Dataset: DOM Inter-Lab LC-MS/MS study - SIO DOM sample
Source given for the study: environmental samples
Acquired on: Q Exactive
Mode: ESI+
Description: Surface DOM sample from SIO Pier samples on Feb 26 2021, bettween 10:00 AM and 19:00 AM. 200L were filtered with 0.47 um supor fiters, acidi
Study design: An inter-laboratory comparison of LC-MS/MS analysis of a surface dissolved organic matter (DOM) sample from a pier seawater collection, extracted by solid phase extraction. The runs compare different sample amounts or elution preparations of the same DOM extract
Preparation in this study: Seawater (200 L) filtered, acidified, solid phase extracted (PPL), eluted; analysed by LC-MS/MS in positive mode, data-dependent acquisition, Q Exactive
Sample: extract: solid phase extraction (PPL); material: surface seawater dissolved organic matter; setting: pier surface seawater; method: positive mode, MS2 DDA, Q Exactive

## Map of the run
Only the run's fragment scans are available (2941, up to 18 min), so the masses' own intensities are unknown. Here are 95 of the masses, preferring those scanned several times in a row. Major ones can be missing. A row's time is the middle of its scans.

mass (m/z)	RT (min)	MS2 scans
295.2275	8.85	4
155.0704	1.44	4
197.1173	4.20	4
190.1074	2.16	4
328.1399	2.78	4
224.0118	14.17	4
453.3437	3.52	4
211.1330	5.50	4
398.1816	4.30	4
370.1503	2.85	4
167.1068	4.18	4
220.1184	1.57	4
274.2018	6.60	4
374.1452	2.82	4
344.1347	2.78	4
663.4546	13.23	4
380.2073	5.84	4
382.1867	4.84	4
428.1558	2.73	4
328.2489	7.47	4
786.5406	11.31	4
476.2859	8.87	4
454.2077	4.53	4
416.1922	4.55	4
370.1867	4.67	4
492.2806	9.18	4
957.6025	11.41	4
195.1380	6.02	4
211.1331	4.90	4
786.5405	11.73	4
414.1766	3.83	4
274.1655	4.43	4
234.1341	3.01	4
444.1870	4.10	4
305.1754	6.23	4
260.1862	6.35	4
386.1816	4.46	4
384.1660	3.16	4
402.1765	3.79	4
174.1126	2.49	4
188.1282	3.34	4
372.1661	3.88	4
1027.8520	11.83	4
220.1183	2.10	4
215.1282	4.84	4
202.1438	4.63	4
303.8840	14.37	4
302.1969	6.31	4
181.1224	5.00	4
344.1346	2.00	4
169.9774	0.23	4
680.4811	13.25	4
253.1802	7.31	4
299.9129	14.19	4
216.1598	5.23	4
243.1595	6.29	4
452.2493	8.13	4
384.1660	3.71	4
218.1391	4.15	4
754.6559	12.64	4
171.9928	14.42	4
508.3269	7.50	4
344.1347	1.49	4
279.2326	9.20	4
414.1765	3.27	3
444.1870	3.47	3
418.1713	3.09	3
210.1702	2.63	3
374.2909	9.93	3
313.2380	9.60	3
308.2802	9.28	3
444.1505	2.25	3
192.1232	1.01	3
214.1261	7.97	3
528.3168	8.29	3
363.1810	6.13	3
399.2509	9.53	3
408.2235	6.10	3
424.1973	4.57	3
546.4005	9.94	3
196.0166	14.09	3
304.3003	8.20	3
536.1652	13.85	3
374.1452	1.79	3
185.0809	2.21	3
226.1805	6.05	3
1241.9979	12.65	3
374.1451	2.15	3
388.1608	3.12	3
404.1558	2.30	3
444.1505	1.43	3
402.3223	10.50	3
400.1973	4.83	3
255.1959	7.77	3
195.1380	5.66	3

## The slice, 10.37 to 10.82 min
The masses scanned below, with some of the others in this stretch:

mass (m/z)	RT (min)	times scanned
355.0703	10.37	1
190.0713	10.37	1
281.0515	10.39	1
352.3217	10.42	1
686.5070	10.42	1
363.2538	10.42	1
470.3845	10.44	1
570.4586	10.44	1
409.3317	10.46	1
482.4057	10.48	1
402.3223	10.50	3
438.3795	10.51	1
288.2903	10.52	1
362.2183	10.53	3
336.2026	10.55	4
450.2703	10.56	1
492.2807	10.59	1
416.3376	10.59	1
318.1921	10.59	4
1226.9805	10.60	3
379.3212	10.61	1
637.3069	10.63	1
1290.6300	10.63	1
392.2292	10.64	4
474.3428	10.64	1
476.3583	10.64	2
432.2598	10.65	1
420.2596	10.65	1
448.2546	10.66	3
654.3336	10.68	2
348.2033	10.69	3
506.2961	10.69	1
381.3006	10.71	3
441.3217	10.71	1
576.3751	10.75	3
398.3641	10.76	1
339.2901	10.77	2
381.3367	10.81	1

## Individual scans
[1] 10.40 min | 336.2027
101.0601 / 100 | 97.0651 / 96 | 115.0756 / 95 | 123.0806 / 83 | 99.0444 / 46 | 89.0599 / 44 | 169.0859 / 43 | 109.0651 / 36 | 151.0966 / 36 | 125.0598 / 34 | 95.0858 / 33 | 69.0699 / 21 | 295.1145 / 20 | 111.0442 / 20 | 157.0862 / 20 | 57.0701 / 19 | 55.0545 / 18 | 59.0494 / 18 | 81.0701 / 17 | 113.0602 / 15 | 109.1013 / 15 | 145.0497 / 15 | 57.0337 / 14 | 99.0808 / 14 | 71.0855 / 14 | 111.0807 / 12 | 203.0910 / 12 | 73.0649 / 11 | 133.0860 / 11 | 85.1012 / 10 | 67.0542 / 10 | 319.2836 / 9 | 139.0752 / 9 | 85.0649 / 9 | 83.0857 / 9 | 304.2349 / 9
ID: Likely formula C15H26O7 ([M+NH4]+, ion C15H30NO7+). (p = 0.88).
Peak assignments:
55.0545 = C4H7+
57.0337 = C3H5O+
57.0701 = C4H9+
59.0494 = C3H7O+
67.0542 = C5H7+
69.0699 = C5H9+
71.0855 = C5H11+
73.0649 = C4H9O+
81.0701 = C6H9+
83.0857 = C6H11+
85.0649 = C5H9O+
85.1012 = C6H13+
89.0599 = C4H9O2+
95.0858 = C7H11+
97.0651 = C6H9O+
99.0444 = C5H7O2+
99.0808 = C6H11O+
101.0601 = C5H9O2+
109.0651 = C7H9O+
109.1013 = C8H13+
111.0442 = C6H7O2+
111.0807 = C7H11O+
113.0602 = C6H9O2+
115.0756 = C6H11O2+
125.0598 = C7H9O2+
133.0860 = C6H13O3+
139.0752 = C8H11O2+
145.0497 = C6H9O4+
151.0966 = C6H15O4+
157.0862 = C8H13O3+
169.0859 = C9H13O3+
203.0910 = C9H15O5+

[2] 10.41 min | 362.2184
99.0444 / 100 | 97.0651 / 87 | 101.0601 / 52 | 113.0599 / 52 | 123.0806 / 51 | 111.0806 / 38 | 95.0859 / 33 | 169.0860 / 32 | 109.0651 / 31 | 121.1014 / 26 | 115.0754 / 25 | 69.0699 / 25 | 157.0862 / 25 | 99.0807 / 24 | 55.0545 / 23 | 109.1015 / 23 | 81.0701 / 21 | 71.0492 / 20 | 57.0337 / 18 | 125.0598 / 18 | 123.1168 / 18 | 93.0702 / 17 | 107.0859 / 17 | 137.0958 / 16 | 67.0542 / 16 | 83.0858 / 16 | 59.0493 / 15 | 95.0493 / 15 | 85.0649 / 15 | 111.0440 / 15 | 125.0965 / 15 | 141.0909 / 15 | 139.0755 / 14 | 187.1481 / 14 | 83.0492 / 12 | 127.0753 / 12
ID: Best ion formula, uncertain: C17H32NO7+. (p = 0.58).
Peak assignments:
55.0545 = C4H7+
57.0337 = C3H5O+
59.0493 = C3H7O+
67.0542 = C5H7+
69.0699 = C5H9+
71.0492 = C4H7O+
81.0701 = C6H9+
83.0492 = C5H7O+
83.0858 = C6H11+
85.0649 = C5H9O+
93.0702 = C7H9+
95.0493 = C6H7O+
95.0859 = C7H11+
97.0651 = C6H9O+
99.0444 = C5H7O2+
99.0807 = C6H11O+
101.0601 = C5H9O2+
107.0859 = C8H11+
109.0651 = C7H9O+
109.1015 = C8H13+
111.0440 = C6H7O2+
111.0806 = C7H11O+
113.0599 = C6H9O2+
115.0754 = C6H11O2+
123.1168 = C9H15+
125.0598 = C7H9O2+
125.0965 = C8H13O+
127.0753 = C7H11O2+
137.0958 = C9H13O+
139.0755 = C8H11O2+
141.0909 = C8H13O2+
157.0862 = C8H13O3+
169.0860 = C9H13O3+
187.1481 = C14H19+
Candidates for C17H28O7 [M+NH4]+, with the chance of each:
Monic acid A, CC(=CC(=O)O)CC1OCC(CC2OC2C(C)C(C)O)C(O)C1O, p=0.29
CC(=CC(=O)O)C(O)C1OCC(CC=CC(C)C(C)O)C(O)C1O, p=0.06
other, p=0.65

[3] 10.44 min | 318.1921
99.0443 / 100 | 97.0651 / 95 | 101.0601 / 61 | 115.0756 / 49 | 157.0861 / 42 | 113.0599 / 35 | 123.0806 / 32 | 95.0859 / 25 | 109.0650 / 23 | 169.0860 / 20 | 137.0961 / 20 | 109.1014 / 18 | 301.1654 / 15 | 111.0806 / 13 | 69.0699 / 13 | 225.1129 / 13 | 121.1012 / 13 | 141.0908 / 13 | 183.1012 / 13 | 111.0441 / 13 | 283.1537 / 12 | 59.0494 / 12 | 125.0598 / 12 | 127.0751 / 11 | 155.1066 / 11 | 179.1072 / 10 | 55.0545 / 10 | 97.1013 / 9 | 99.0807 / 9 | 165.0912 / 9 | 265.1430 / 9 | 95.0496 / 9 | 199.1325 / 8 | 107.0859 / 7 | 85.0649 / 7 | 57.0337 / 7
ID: Likely formula C15H24O6 ([M+NH4]+, ion C15H28NO6+). (p = 0.87).
Peak assignments:
55.0545 = C4H7+
57.0337 = C3H5O+
59.0494 = C3H7O+
69.0699 = C5H9+
85.0649 = C5H9O+
95.0496 = C6H7O+
95.0859 = C7H11+
97.0651 = C6H9O+
97.1013 = C7H13+
99.0443 = C5H7O2+
99.0807 = C6H11O+
101.0601 = C5H9O2+
107.0859 = C8H11+
109.0650 = C7H9O+
109.1014 = C8H13+
111.0441 = C6H7O2+
111.0806 = C7H11O+
113.0599 = C6H9O2+
115.0756 = C6H11O2+
125.0598 = C7H9O2+
127.0751 = C7H11O2+
137.0961 = C9H13O+
141.0908 = C8H13O2+
155.1066 = C9H15O2+
157.0861 = C8H13O3+
165.0912 = C10H13O2+
169.0860 = C9H13O3+
183.1012 = C10H15O3+
199.1325 = C11H19O3+
225.1129 = C12H17O4+
265.1430 = C15H21O4+
283.1537 = C15H23O5+
301.1654 = C15H25O6+
Candidates for C15H24O6 [M+NH4]+, with the chance of each:
CC=COC1C(C2COC(C)(C)O2)OC2OC(C)(C)OC21, p=0.10
other, p=0.90

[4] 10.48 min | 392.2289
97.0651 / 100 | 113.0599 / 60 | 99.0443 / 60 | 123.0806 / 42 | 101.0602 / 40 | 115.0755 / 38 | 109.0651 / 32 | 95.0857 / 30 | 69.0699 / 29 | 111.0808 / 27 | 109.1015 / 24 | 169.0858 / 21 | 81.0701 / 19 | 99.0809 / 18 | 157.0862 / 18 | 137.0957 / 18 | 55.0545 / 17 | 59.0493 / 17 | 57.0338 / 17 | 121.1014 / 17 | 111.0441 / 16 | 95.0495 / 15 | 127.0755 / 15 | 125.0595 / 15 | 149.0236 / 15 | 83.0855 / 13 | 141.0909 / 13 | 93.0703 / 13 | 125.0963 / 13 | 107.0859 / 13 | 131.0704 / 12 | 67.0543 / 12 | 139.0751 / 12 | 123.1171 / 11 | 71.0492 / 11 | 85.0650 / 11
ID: Best ion formula, uncertain: C18H34NO8+. (p = 0.64).
Peak assignments:
55.0545 = C4H7+
57.0338 = C3H5O+
59.0493 = C3H7O+
67.0543 = C5H7+
69.0699 = C5H9+
71.0492 = C4H7O+
81.0701 = C6H9+
83.0855 = C6H11+
85.0650 = C5H9O+
93.0703 = C7H9+
95.0495 = C6H7O+
95.0857 = C7H11+
97.0651 = C6H9O+
99.0443 = C5H7O2+
99.0809 = C6H11O+
101.0602 = C5H9O2+
107.0859 = C8H11+
109.0651 = C7H9O+
109.1015 = C8H13+
111.0441 = C6H7O2+
111.0808 = C7H11O+
113.0599 = C6H9O2+
115.0755 = C6H11O2+
123.1171 = C9H15+
125.0595 = C7H9O2+
125.0963 = C8H13O+
127.0755 = C7H11O2+
131.0704 = C6H11O3+
137.0957 = C9H13O+
139.0751 = C8H11O2+
141.0909 = C8H13O2+
149.0236 = C8H5O3+
157.0862 = C8H13O3+
169.0858 = C9H13O3+

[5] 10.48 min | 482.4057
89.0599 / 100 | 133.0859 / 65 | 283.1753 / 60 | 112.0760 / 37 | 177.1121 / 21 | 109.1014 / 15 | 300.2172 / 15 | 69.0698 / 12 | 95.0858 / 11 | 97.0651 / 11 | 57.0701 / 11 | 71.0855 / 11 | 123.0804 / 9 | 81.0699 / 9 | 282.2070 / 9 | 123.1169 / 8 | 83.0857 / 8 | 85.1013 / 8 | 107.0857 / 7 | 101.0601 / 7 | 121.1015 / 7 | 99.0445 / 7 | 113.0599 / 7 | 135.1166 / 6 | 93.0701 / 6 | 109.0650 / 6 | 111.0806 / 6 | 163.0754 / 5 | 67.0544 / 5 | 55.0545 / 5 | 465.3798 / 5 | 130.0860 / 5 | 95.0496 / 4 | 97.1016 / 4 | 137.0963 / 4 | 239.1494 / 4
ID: Best ion formula, uncertain: C25H56NO7+. (p = 0.85).
Peak assignments:
55.0545 = C4H7+
57.0701 = C4H9+
67.0544 = C5H7+
69.0698 = C5H9+
71.0855 = C5H11+
81.0699 = C6H9+
83.0857 = C6H11+
85.1013 = C6H13+
93.0701 = C7H9+
95.0496 = C6H7O+
95.0858 = C7H11+
97.0651 = C6H9O+
97.1016 = C7H13+
99.0445 = C5H7O2+
101.0601 = C5H9O2+
107.0857 = C8H11+
109.0650 = C7H9O+
109.1014 = C8H13+
111.0806 = C7H11O+
113.0599 = C6H9O2+
123.1169 = C9H15+
135.1166 = C10H15+
137.0963 = C9H13O+
163.0754 = C10H11O2+
239.1494 = C10H23O6+
283.1753 = C12H27O7+
465.3798 = C25H53O7+

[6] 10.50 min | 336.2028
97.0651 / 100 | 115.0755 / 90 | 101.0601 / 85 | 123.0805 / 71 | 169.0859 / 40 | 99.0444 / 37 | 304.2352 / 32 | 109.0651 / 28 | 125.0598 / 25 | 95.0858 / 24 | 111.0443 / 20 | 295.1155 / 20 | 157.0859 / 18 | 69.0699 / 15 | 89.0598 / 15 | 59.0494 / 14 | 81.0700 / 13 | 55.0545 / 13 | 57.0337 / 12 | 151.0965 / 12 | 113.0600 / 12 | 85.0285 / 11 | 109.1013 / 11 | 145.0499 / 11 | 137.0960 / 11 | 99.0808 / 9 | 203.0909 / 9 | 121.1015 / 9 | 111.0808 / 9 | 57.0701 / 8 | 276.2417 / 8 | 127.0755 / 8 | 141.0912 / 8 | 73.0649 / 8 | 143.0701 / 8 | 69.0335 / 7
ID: Likely formula C15H26O7 ([M+NH4]+, ion C15H30NO7+). (p = 0.89).
Peak assignments:
55.0545 = C4H7+
57.0337 = C3H5O+
57.0701 = C4H9+
59.0494 = C3H7O+
69.0335 = C4H5O+
69.0699 = C5H9+
73.0649 = C4H9O+
81.0700 = C6H9+
85.0285 = C4H5O2+
89.0598 = C4H9O2+
95.0858 = C7H11+
97.0651 = C6H9O+
99.0444 = C5H7O2+
99.0808 = C6H11O+
101.0601 = C5H9O2+
109.0651 = C7H9O+
109.1013 = C8H13+
111.0443 = C6H7O2+
111.0808 = C7H11O+
113.0600 = C6H9O2+
115.0755 = C6H11O2+
125.0598 = C7H9O2+
127.0755 = C7H11O2+
137.0960 = C9H13O+
141.0912 = C8H13O2+
143.0701 = C7H11O3+
145.0499 = C6H9O4+
151.0965 = C6H15O4+
157.0859 = C8H13O3+
169.0859 = C9H13O3+
203.0909 = C9H15O5+

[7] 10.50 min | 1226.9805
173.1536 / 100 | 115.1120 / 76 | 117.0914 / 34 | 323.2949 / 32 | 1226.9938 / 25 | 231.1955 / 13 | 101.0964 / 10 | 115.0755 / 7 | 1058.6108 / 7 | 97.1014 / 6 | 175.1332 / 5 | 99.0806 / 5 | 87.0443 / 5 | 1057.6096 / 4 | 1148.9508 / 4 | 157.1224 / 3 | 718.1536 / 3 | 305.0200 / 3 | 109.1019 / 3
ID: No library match. No formula scored well. Small ions: 173.1536 C10H21O2+, 117.0914 C6H13O2+, 115.1120 C7H15O+, 115.0755 C6H11O2+, 101.0964 C6H13O+, 97.1014 C7H13+.

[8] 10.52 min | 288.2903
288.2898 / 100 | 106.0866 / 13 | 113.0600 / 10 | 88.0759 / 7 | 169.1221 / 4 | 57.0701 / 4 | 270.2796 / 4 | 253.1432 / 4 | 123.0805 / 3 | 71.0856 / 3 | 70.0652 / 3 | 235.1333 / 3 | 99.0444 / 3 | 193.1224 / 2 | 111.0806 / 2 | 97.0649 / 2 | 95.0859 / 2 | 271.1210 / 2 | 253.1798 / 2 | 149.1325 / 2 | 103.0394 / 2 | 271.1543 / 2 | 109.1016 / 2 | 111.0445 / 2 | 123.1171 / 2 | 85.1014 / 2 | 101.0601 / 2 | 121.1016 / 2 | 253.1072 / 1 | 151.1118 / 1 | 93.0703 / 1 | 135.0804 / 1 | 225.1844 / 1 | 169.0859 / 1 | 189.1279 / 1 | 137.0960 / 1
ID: Composition C17H38NO2+; not identified further. This scan alone may not settle the call. (p = 0.98).
Peak assignments:
57.0701 = C4H9+
71.0856 = C5H11+
85.1014 = C6H13+
93.0703 = C7H9+
95.0859 = C7H11+
97.0649 = C6H9O+
101.0601 = C5H9O2+
109.1016 = C8H13+
111.0806 = C7H11O+
123.1171 = C9H15+
149.1325 = C11H17+
270.2796 = C17H36NO+
288.2898 = C17H38NO2+ (precursor)

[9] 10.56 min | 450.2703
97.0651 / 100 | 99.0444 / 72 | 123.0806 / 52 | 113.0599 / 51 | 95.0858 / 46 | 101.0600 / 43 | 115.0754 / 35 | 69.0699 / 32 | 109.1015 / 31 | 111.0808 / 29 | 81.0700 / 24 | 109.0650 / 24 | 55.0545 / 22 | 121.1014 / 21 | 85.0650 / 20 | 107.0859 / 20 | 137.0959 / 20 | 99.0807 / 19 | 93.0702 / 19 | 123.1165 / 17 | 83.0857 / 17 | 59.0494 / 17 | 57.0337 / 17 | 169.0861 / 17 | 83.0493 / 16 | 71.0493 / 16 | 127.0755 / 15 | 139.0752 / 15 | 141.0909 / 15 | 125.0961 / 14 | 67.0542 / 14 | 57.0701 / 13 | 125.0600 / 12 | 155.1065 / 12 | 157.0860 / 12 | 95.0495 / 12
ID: Likely formula C21H36O9 ([M+NH4]+, ion C21H40NO9+). (p = 0.97).
Peak assignments:
55.0545 = C4H7+
57.0337 = C3H5O+
57.0701 = C4H9+
59.0494 = C3H7O+
67.0542 = C5H7+
69.0699 = C5H9+
71.0493 = C4H7O+
81.0700 = C6H9+
83.0493 = C5H7O+
83.0857 = C6H11+
85.0650 = C5H9O+
93.0702 = C7H9+
95.0495 = C6H7O+
95.0858 = C7H11+
97.0651 = C6H9O+
99.0444 = C5H7O2+
99.0807 = C6H11O+
101.0600 = C5H9O2+
107.0859 = C8H11+
109.0650 = C7H9O+
109.1015 = C8H13+
111.0808 = C7H11O+
113.0599 = C6H9O2+
115.0754 = C6H11O2+
123.1165 = C9H15+
125.0600 = C7H9O2+
125.0961 = C8H13O+
127.0755 = C7H11O2+
137.0959 = C9H13O+
139.0752 = C8H11O2+
141.0909 = C8H13O2+
155.1065 = C9H15O2+
157.0860 = C8H13O3+
169.0861 = C9H13O3+

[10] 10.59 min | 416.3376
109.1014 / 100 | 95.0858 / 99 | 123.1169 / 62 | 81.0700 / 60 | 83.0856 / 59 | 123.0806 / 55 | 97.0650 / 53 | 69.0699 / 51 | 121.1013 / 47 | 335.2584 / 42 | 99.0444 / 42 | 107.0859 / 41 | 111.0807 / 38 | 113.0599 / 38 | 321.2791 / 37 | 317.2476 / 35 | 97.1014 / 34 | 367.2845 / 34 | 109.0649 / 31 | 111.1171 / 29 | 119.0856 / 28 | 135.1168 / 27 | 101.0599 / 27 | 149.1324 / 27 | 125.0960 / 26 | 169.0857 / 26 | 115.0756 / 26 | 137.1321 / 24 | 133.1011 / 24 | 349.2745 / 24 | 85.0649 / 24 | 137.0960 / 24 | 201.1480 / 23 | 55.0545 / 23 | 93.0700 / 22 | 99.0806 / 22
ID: Composition C23H46NO5+; not identified further. (p = 0.98).
Peak assignments:
55.0545 = C4H7+
69.0699 = C5H9+
81.0700 = C6H9+
83.0856 = C6H11+
85.0649 = C5H9O+
93.0700 = C7H9+
95.0858 = C7H11+
97.0650 = C6H9O+
97.1014 = C7H13+
99.0444 = C5H7O2+
99.0806 = C6H11O+
101.0599 = C5H9O2+
107.0859 = C8H11+
109.0649 = C7H9O+
109.1014 = C8H13+
111.0807 = C7H11O+
111.1171 = C8H15+
113.0599 = C6H9O2+
115.0756 = C6H11O2+
119.0856 = C9H11+
123.1169 = C9H15+
125.0960 = C8H13O+
133.1011 = C10H13+
135.1168 = C10H15+
137.0960 = C9H13O+
137.1321 = C10H17+
149.1324 = C11H17+
169.0857 = C9H13O3+
201.1480 = C11H21O3+
317.2476 = C21H33O2+
321.2791 = C21H37O2+
335.2584 = C21H35O3+
349.2745 = C22H37O3+
367.2845 = C22H39O4+

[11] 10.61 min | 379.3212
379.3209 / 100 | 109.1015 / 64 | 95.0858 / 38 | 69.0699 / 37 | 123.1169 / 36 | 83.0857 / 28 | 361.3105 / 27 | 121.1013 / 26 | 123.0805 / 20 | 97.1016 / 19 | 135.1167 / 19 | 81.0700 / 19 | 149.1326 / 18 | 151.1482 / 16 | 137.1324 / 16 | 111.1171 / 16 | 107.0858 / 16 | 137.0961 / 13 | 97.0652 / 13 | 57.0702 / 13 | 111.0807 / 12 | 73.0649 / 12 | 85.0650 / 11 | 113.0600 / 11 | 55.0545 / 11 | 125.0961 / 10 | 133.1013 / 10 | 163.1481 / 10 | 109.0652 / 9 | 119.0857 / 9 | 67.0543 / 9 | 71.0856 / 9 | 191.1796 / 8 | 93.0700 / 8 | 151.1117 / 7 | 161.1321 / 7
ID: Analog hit: tCFA15 | CC1=C(CCCCCCCCCCCCCCCO)C(C)(C)CCC1=O | [M+H]+ | delta +13.9793 | +O -H2. That gives C24H42O3 ([M+H]+). Treat the relationship as a lead only.
Peak assignments:
55.0545 = C4H7+
57.0702 = C4H9+
67.0543 = C5H7+
69.0699 = C5H9+
71.0856 = C5H11+
81.0700 = C6H9+
83.0857 = C6H11+
85.0650 = C5H9O+
93.0700 = C7H9+
95.0858 = C7H11+
97.0652 = C6H9O+
97.1016 = C7H13+
107.0858 = C8H11+
109.0652 = C7H9O+
109.1015 = C8H13+
111.0807 = C7H11O+
111.1171 = C8H15+
119.0857 = C9H11+
123.1169 = C9H15+
125.0961 = C8H13O+
133.1013 = C10H13+
135.1167 = C10H15+
137.0961 = C9H13O+
137.1324 = C10H17+
149.1326 = C11H17+
151.1117 = C10H15O+
161.1321 = C12H17+
163.1481 = C12H19+
361.3105 = C24H41O2+
379.3209 = C24H43O3+ (precursor)

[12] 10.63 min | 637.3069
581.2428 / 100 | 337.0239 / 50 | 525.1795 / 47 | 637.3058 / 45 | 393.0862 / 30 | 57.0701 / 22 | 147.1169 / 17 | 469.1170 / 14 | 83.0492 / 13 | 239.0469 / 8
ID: [M+H]+ of C33H50O8P2; best candidate, uncertain: CC(C)(C)c1ccc(OP2(=O)OCC3(CO2)COP(=O)(Oc2ccc(C(C)(C)C)cc2C(C)(C)C)OC3)c(C(C)(C)C)c1. (p = 0.65). Class: Organic phosphoric acids and derivatives.
Peak assignments:
57.0701 = C4H9+
83.0492 = C5H7O+
147.1169 = C11H15+
239.0469 = C11H12O4P+
337.0239 = C11H15O8P2+
393.0862 = C15H23O8P2+
469.1170 = C21H27O8P2+
525.1795 = C25H35O8P2+
581.2428 = C29H43O8P2+
637.3058 = C33H51O8P2+ (precursor)
Candidates for C33H50O8P2 [M+H]+, with the chance of each:
CC(C)(C)c1ccc(OP2(=O)OCC3(CO2)COP(=O)(Oc2ccc(C(C)(C)C)cc2C(C)(C)C)OC3)c(C(C)(C)C)c1, p=0.65
other, p=0.35

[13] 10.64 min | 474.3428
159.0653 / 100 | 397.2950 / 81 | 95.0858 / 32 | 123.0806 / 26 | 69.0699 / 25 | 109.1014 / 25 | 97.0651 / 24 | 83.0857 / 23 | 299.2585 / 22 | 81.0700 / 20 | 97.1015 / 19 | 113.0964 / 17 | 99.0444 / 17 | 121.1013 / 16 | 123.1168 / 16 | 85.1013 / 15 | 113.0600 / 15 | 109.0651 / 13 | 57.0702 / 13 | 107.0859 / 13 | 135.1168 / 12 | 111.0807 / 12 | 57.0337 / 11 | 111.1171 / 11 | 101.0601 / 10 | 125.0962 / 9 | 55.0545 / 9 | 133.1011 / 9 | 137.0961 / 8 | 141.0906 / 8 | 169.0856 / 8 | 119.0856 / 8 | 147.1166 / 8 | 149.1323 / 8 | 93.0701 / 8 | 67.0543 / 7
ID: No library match. Ranked ion formulas (unconfirmed): C25H48NO7+, score 0.86. Assuming C25H48NO7+: assigned product ions: 397.2950 C23H41O5+, 299.2585 C18H35O3+, 169.0856 C9H13O3+, 159.0653 C7H11O4+, 149.1323 C11H17+, 147.1166 C11H15+, 141.0906 C8H13O2+, 137.0961 C9H13O+, 135.1168 C10H15+, 133.1011 C10H13+, 125.0962 C8H13O+, 123.1168 C9H15+, 119.0856 C9H11+, 113.0964 C7H13O+, 113.0600 C6H9O2+, 111.1171 C8H15+, 111.0807 C7H11O+, 109.1014 C8H13+, 109.0651 C7H9O+, 107.0859 C8H11+, 101.0601 C5H9O2+, 99.0444 C5H7O2+, 97.1015 C7H13+, 97.0651 C6H9O+, 95.0858 C7H11+, 93.0701 C7H9+, 85.1013 C6H13+, 83.0857 C6H11+, 81.0700 C6H9+, 69.0699 C5H9+, 67.0543 C5H7+, 57.0702 C4H9+, 57.0337 C3H5O+, 55.0545 C4H7+.

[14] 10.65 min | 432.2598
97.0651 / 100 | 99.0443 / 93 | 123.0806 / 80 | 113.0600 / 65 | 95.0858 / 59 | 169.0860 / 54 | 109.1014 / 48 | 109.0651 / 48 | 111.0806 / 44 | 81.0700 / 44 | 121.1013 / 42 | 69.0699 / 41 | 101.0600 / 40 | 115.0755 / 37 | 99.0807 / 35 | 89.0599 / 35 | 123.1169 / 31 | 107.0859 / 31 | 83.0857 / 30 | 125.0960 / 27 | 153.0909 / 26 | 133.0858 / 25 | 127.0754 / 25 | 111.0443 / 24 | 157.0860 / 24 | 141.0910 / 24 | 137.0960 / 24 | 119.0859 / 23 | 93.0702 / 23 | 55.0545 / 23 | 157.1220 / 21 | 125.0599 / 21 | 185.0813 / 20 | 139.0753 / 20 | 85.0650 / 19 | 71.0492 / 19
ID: Likely formula C21H34O8 ([M+NH4]+, ion C21H38NO8+). (p = 0.79).
Peak assignments:
55.0545 = C4H7+
69.0699 = C5H9+
71.0492 = C4H7O+
81.0700 = C6H9+
83.0857 = C6H11+
85.0650 = C5H9O+
89.0599 = C4H9O2+
93.0702 = C7H9+
95.0858 = C7H11+
97.0651 = C6H9O+
99.0443 = C5H7O2+
99.0807 = C6H11O+
101.0600 = C5H9O2+
107.0859 = C8H11+
109.0651 = C7H9O+
109.1014 = C8H13+
111.0443 = C6H7O2+
111.0806 = C7H11O+
113.0600 = C6H9O2+
115.0755 = C6H11O2+
119.0859 = C9H11+
123.1169 = C9H15+
125.0599 = C7H9O2+
125.0960 = C8H13O+
127.0754 = C7H11O2+
133.0858 = C6H13O3+
137.0960 = C9H13O+
139.0753 = C8H11O2+
141.0910 = C8H13O2+
153.0909 = C9H13O2+
157.0860 = C8H13O3+
157.1220 = C9H17O2+
169.0860 = C9H13O3+
185.0813 = C9H13O4+

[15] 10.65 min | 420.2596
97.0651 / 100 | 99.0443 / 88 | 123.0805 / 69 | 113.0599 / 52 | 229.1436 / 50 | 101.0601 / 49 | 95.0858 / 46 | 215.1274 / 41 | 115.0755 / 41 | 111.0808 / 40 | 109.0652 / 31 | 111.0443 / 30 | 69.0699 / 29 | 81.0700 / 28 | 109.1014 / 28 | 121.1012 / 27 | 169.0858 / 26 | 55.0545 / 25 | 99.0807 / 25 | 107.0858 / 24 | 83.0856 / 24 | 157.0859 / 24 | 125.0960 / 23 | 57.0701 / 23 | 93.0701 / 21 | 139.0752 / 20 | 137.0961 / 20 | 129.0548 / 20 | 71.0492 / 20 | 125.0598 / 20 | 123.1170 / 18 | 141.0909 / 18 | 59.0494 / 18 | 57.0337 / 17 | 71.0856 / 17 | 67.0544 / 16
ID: Likely formula C20H34O8 ([M+NH4]+, ion C20H38NO8+). (p = 0.91).
Peak assignments:
55.0545 = C4H7+
57.0337 = C3H5O+
57.0701 = C4H9+
59.0494 = C3H7O+
67.0544 = C5H7+
69.0699 = C5H9+
71.0492 = C4H7O+
71.0856 = C5H11+
81.0700 = C6H9+
83.0856 = C6H11+
93.0701 = C7H9+
95.0858 = C7H11+
97.0651 = C6H9O+
99.0443 = C5H7O2+
99.0807 = C6H11O+
101.0601 = C5H9O2+
107.0858 = C8H11+
109.0652 = C7H9O+
109.1014 = C8H13+
111.0443 = C6H7O2+
111.0808 = C7H11O+
113.0599 = C6H9O2+
115.0755 = C6H11O2+
123.1170 = C9H15+
125.0598 = C7H9O2+
125.0960 = C8H13O+
129.0548 = C6H9O3+
137.0961 = C9H13O+
139.0752 = C8H11O2+
141.0909 = C8H13O2+
157.0859 = C8H13O3+
169.0858 = C9H13O3+
215.1274 = C11H19O4+
229.1436 = C12H21O4+

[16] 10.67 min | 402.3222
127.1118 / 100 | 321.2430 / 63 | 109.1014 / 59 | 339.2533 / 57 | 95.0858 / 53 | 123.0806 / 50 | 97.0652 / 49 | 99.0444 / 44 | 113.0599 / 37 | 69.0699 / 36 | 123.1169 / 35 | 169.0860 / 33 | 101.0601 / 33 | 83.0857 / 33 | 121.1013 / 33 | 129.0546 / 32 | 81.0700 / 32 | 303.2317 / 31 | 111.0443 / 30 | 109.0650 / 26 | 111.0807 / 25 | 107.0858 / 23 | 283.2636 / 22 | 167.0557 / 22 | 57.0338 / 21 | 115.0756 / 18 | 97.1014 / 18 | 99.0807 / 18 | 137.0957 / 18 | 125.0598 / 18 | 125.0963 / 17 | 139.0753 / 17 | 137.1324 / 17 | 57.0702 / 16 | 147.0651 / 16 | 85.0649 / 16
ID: Composition C22H44NO5+; not identified further. (p = 0.98).
Peak assignments:
57.0338 = C3H5O+
57.0702 = C4H9+
69.0699 = C5H9+
81.0700 = C6H9+
83.0857 = C6H11+
85.0649 = C5H9O+
95.0858 = C7H11+
97.0652 = C6H9O+
97.1014 = C7H13+
99.0444 = C5H7O2+
99.0807 = C6H11O+
101.0601 = C5H9O2+
107.0858 = C8H11+
109.0650 = C7H9O+
109.1014 = C8H13+
111.0443 = C6H7O2+
111.0807 = C7H11O+
113.0599 = C6H9O2+
115.0756 = C6H11O2+
123.1169 = C9H15+
125.0598 = C7H9O2+
125.0963 = C8H13O+
127.1118 = C8H15O+
129.0546 = C6H9O3+
137.0957 = C9H13O+
137.1324 = C10H17+
139.0753 = C8H11O2+
147.0651 = C6H11O4+
169.0860 = C9H13O3+
283.2636 = C18H35O2+
303.2317 = C20H31O2+
321.2430 = C20H33O3+
339.2533 = C20H35O4+

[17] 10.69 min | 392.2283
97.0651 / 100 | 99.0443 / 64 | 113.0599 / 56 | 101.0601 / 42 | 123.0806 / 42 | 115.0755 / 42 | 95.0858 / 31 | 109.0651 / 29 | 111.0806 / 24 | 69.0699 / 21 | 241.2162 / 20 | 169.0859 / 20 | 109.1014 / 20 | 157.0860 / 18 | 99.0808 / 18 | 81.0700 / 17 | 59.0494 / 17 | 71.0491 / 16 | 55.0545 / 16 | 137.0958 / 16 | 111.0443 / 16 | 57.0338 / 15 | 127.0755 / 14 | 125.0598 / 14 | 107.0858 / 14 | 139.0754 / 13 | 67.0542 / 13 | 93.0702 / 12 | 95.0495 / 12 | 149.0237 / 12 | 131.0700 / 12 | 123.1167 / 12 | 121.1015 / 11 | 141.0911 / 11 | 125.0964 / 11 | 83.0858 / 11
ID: Likely formula C18H30O8 ([M+NH4]+, ion C18H34NO8+). (p = 0.96).
Peak assignments:
55.0545 = C4H7+
57.0338 = C3H5O+
59.0494 = C3H7O+
67.0542 = C5H7+
69.0699 = C5H9+
71.0491 = C4H7O+
81.0700 = C6H9+
83.0858 = C6H11+
93.0702 = C7H9+
95.0495 = C6H7O+
95.0858 = C7H11+
97.0651 = C6H9O+
99.0443 = C5H7O2+
99.0808 = C6H11O+
101.0601 = C5H9O2+
107.0858 = C8H11+
109.0651 = C7H9O+
109.1014 = C8H13+
111.0443 = C6H7O2+
111.0806 = C7H11O+
113.0599 = C6H9O2+
115.0755 = C6H11O2+
123.1167 = C9H15+
125.0598 = C7H9O2+
125.0964 = C8H13O+
127.0755 = C7H11O2+
131.0700 = C6H11O3+
137.0958 = C9H13O+
139.0754 = C8H11O2+
141.0911 = C8H13O2+
149.0237 = C8H5O3+
157.0860 = C8H13O3+
169.0859 = C9H13O3+
241.2162 = C15H29O2+
Candidates for C18H30O8 [M+NH4]+, with the chance of each:
CC(OCC1CO1)C(OCC1CO1)C(OCC1CO1)C(C)OCC1CO1, p=0.06
C(OCC(COCC1CO1)C(COCC1CO1)COCC1CO1)C1CO1, p=0.04
other, p=0.90

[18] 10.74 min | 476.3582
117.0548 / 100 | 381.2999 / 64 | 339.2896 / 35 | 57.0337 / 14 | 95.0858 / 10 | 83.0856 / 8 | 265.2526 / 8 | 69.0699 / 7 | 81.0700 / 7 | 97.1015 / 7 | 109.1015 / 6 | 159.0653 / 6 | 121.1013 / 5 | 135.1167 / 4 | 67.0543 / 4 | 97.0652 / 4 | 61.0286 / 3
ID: Likely formula C25H46O7 ([M+NH4]+, ion C25H50NO7+). (p = 0.97).
Peak assignments:
57.0337 = C3H5O+
69.0699 = C5H9+
81.0700 = C6H9+
83.0856 = C6H11+
95.0858 = C7H11+
97.1015 = C7H13+
109.1015 = C8H13+
117.0548 = C5H9O3+
135.1167 = C10H15+
159.0653 = C7H11O4+
265.2526 = C18H33O+
339.2896 = C21H39O3+
381.2999 = C23H41O4+
Candidates for C25H46O7 [M+NH4]+, with the chance of each:
CCCCCCCCCCCCCCCC(CC(=O)OC(CO)COC(C)=O)OC(C)=O, p=0.09
other, p=0.91

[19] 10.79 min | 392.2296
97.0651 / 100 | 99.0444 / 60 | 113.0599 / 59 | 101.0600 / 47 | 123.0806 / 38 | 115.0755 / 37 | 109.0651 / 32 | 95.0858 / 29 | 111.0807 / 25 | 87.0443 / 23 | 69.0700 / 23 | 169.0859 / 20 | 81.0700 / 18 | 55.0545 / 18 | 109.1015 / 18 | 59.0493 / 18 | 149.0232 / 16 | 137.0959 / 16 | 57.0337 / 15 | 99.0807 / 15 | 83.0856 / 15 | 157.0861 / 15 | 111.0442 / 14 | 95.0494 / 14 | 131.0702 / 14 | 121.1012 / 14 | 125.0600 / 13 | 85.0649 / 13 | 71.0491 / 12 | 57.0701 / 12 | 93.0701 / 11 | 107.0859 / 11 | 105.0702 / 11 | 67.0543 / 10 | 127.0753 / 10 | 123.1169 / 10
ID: Likely formula C18H30O8 ([M+NH4]+, ion C18H34NO8+). (p = 0.96).
Peak assignments:
55.0545 = C4H7+
57.0337 = C3H5O+
57.0701 = C4H9+
59.0493 = C3H7O+
67.0543 = C5H7+
69.0700 = C5H9+
71.0491 = C4H7O+
81.0700 = C6H9+
83.0856 = C6H11+
85.0649 = C5H9O+
87.0443 = C4H7O2+
93.0701 = C7H9+
95.0494 = C6H7O+
95.0858 = C7H11+
97.0651 = C6H9O+
99.0444 = C5H7O2+
99.0807 = C6H11O+
101.0600 = C5H9O2+
105.0702 = C8H9+
107.0859 = C8H11+
109.0651 = C7H9O+
109.1015 = C8H13+
111.0442 = C6H7O2+
111.0807 = C7H11O+
113.0599 = C6H9O2+
115.0755 = C6H11O2+
123.1169 = C9H15+
125.0600 = C7H9O2+
127.0753 = C7H11O2+
131.0702 = C6H11O3+
137.0959 = C9H13O+
149.0232 = C8H5O3+
157.0861 = C8H13O3+
169.0859 = C9H13O3+
Candidates for C18H30O8 [M+NH4]+, with the chance of each:
CC(OCC1CO1)C(OCC1CO1)C(OCC1CO1)C(C)OCC1CO1, p=0.06
C(OCC(COCC1CO1)C(COCC1CO1)COCC1CO1)C1CO1, p=0.04
other, p=0.90

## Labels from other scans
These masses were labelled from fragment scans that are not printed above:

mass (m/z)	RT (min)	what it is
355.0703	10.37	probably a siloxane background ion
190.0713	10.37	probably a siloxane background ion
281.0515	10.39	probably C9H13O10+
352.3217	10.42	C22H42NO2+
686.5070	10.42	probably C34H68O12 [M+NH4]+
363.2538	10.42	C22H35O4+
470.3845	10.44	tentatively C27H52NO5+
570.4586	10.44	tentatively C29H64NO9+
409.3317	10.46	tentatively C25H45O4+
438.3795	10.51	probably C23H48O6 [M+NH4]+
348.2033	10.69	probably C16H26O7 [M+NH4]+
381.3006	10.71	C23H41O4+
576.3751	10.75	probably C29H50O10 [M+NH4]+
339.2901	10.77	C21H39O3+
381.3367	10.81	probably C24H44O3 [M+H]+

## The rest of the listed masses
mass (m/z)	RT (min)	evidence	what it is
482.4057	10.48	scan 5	tentatively C25H56NO7+
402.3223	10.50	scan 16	C22H44NO5+
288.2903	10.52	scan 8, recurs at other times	probably C17H38NO2+ (perhaps background, or a peak's tail)
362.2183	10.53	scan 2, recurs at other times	tentatively C17H32NO7+ (perhaps background, or a peak's tail)
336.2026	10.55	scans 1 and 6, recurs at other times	probably C15H26O7 [M+NH4]+ (perhaps background, or a peak's tail)
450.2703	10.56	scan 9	probably C21H36O9 [M+NH4]+
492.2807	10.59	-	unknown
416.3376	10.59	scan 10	C23H46NO5+
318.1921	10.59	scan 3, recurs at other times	probably C15H24O6 [M+NH4]+ (perhaps background, or a peak's tail)
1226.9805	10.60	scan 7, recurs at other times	unknown (perhaps background, or a peak's tail)
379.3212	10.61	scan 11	probably C24H42O3 [M+H]+
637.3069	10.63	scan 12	tentatively CC(C)(C)c1ccc(OP2(=O)OCC3(CO2)COP(=O)(Oc2ccc(C(C)(C)C)cc2C(C)(C)C)OC3)c(C(C)(C)C)c1, C33H50O8P2 [M+H]+, usually a lab contaminant
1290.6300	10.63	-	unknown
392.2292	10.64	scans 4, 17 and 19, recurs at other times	probably C18H30O8 [M+NH4]+ (perhaps background, or a peak's tail)
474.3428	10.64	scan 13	unknown
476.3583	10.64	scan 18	probably C25H46O7 [M+NH4]+
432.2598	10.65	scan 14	probably C21H34O8 [M+NH4]+
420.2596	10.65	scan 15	probably C20H34O8 [M+NH4]+
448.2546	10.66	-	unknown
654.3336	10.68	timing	probably [M+NH4]+ of the molecule that gives 637.3069 (C33H50O8P2), usually a lab contaminant
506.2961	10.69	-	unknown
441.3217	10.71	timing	probably [M+H-H2O]+ of the molecule that gives 476.3583 (C25H46O7)
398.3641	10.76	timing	probably [M+NH4]+ of the molecule that gives 381.3367 (C24H44O3)

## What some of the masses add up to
- At 10.63 min, 2 masses probably come from one molecule, tentatively CC(C)(C)c1ccc(OP2(=O)OCC3(CO2)COP(=O)(Oc2ccc(C(C)(C)C)cc2C(C)(C)C)OC3)c(C(C)(C)C)c1 (C33H50O8P2), usually a lab contaminant: 637.3069 [M+H]+ and 654.3336 [M+NH4]+.
- At 10.64 min, 2 masses probably come from one molecule, C25H46O7: 476.3583 [M+NH4]+ and 441.3217 [M+H-H2O]+.
- At 10.81 min, 2 masses probably come from one molecule, C24H44O3: 381.3367 [M+H]+ and 398.3641 [M+NH4]+.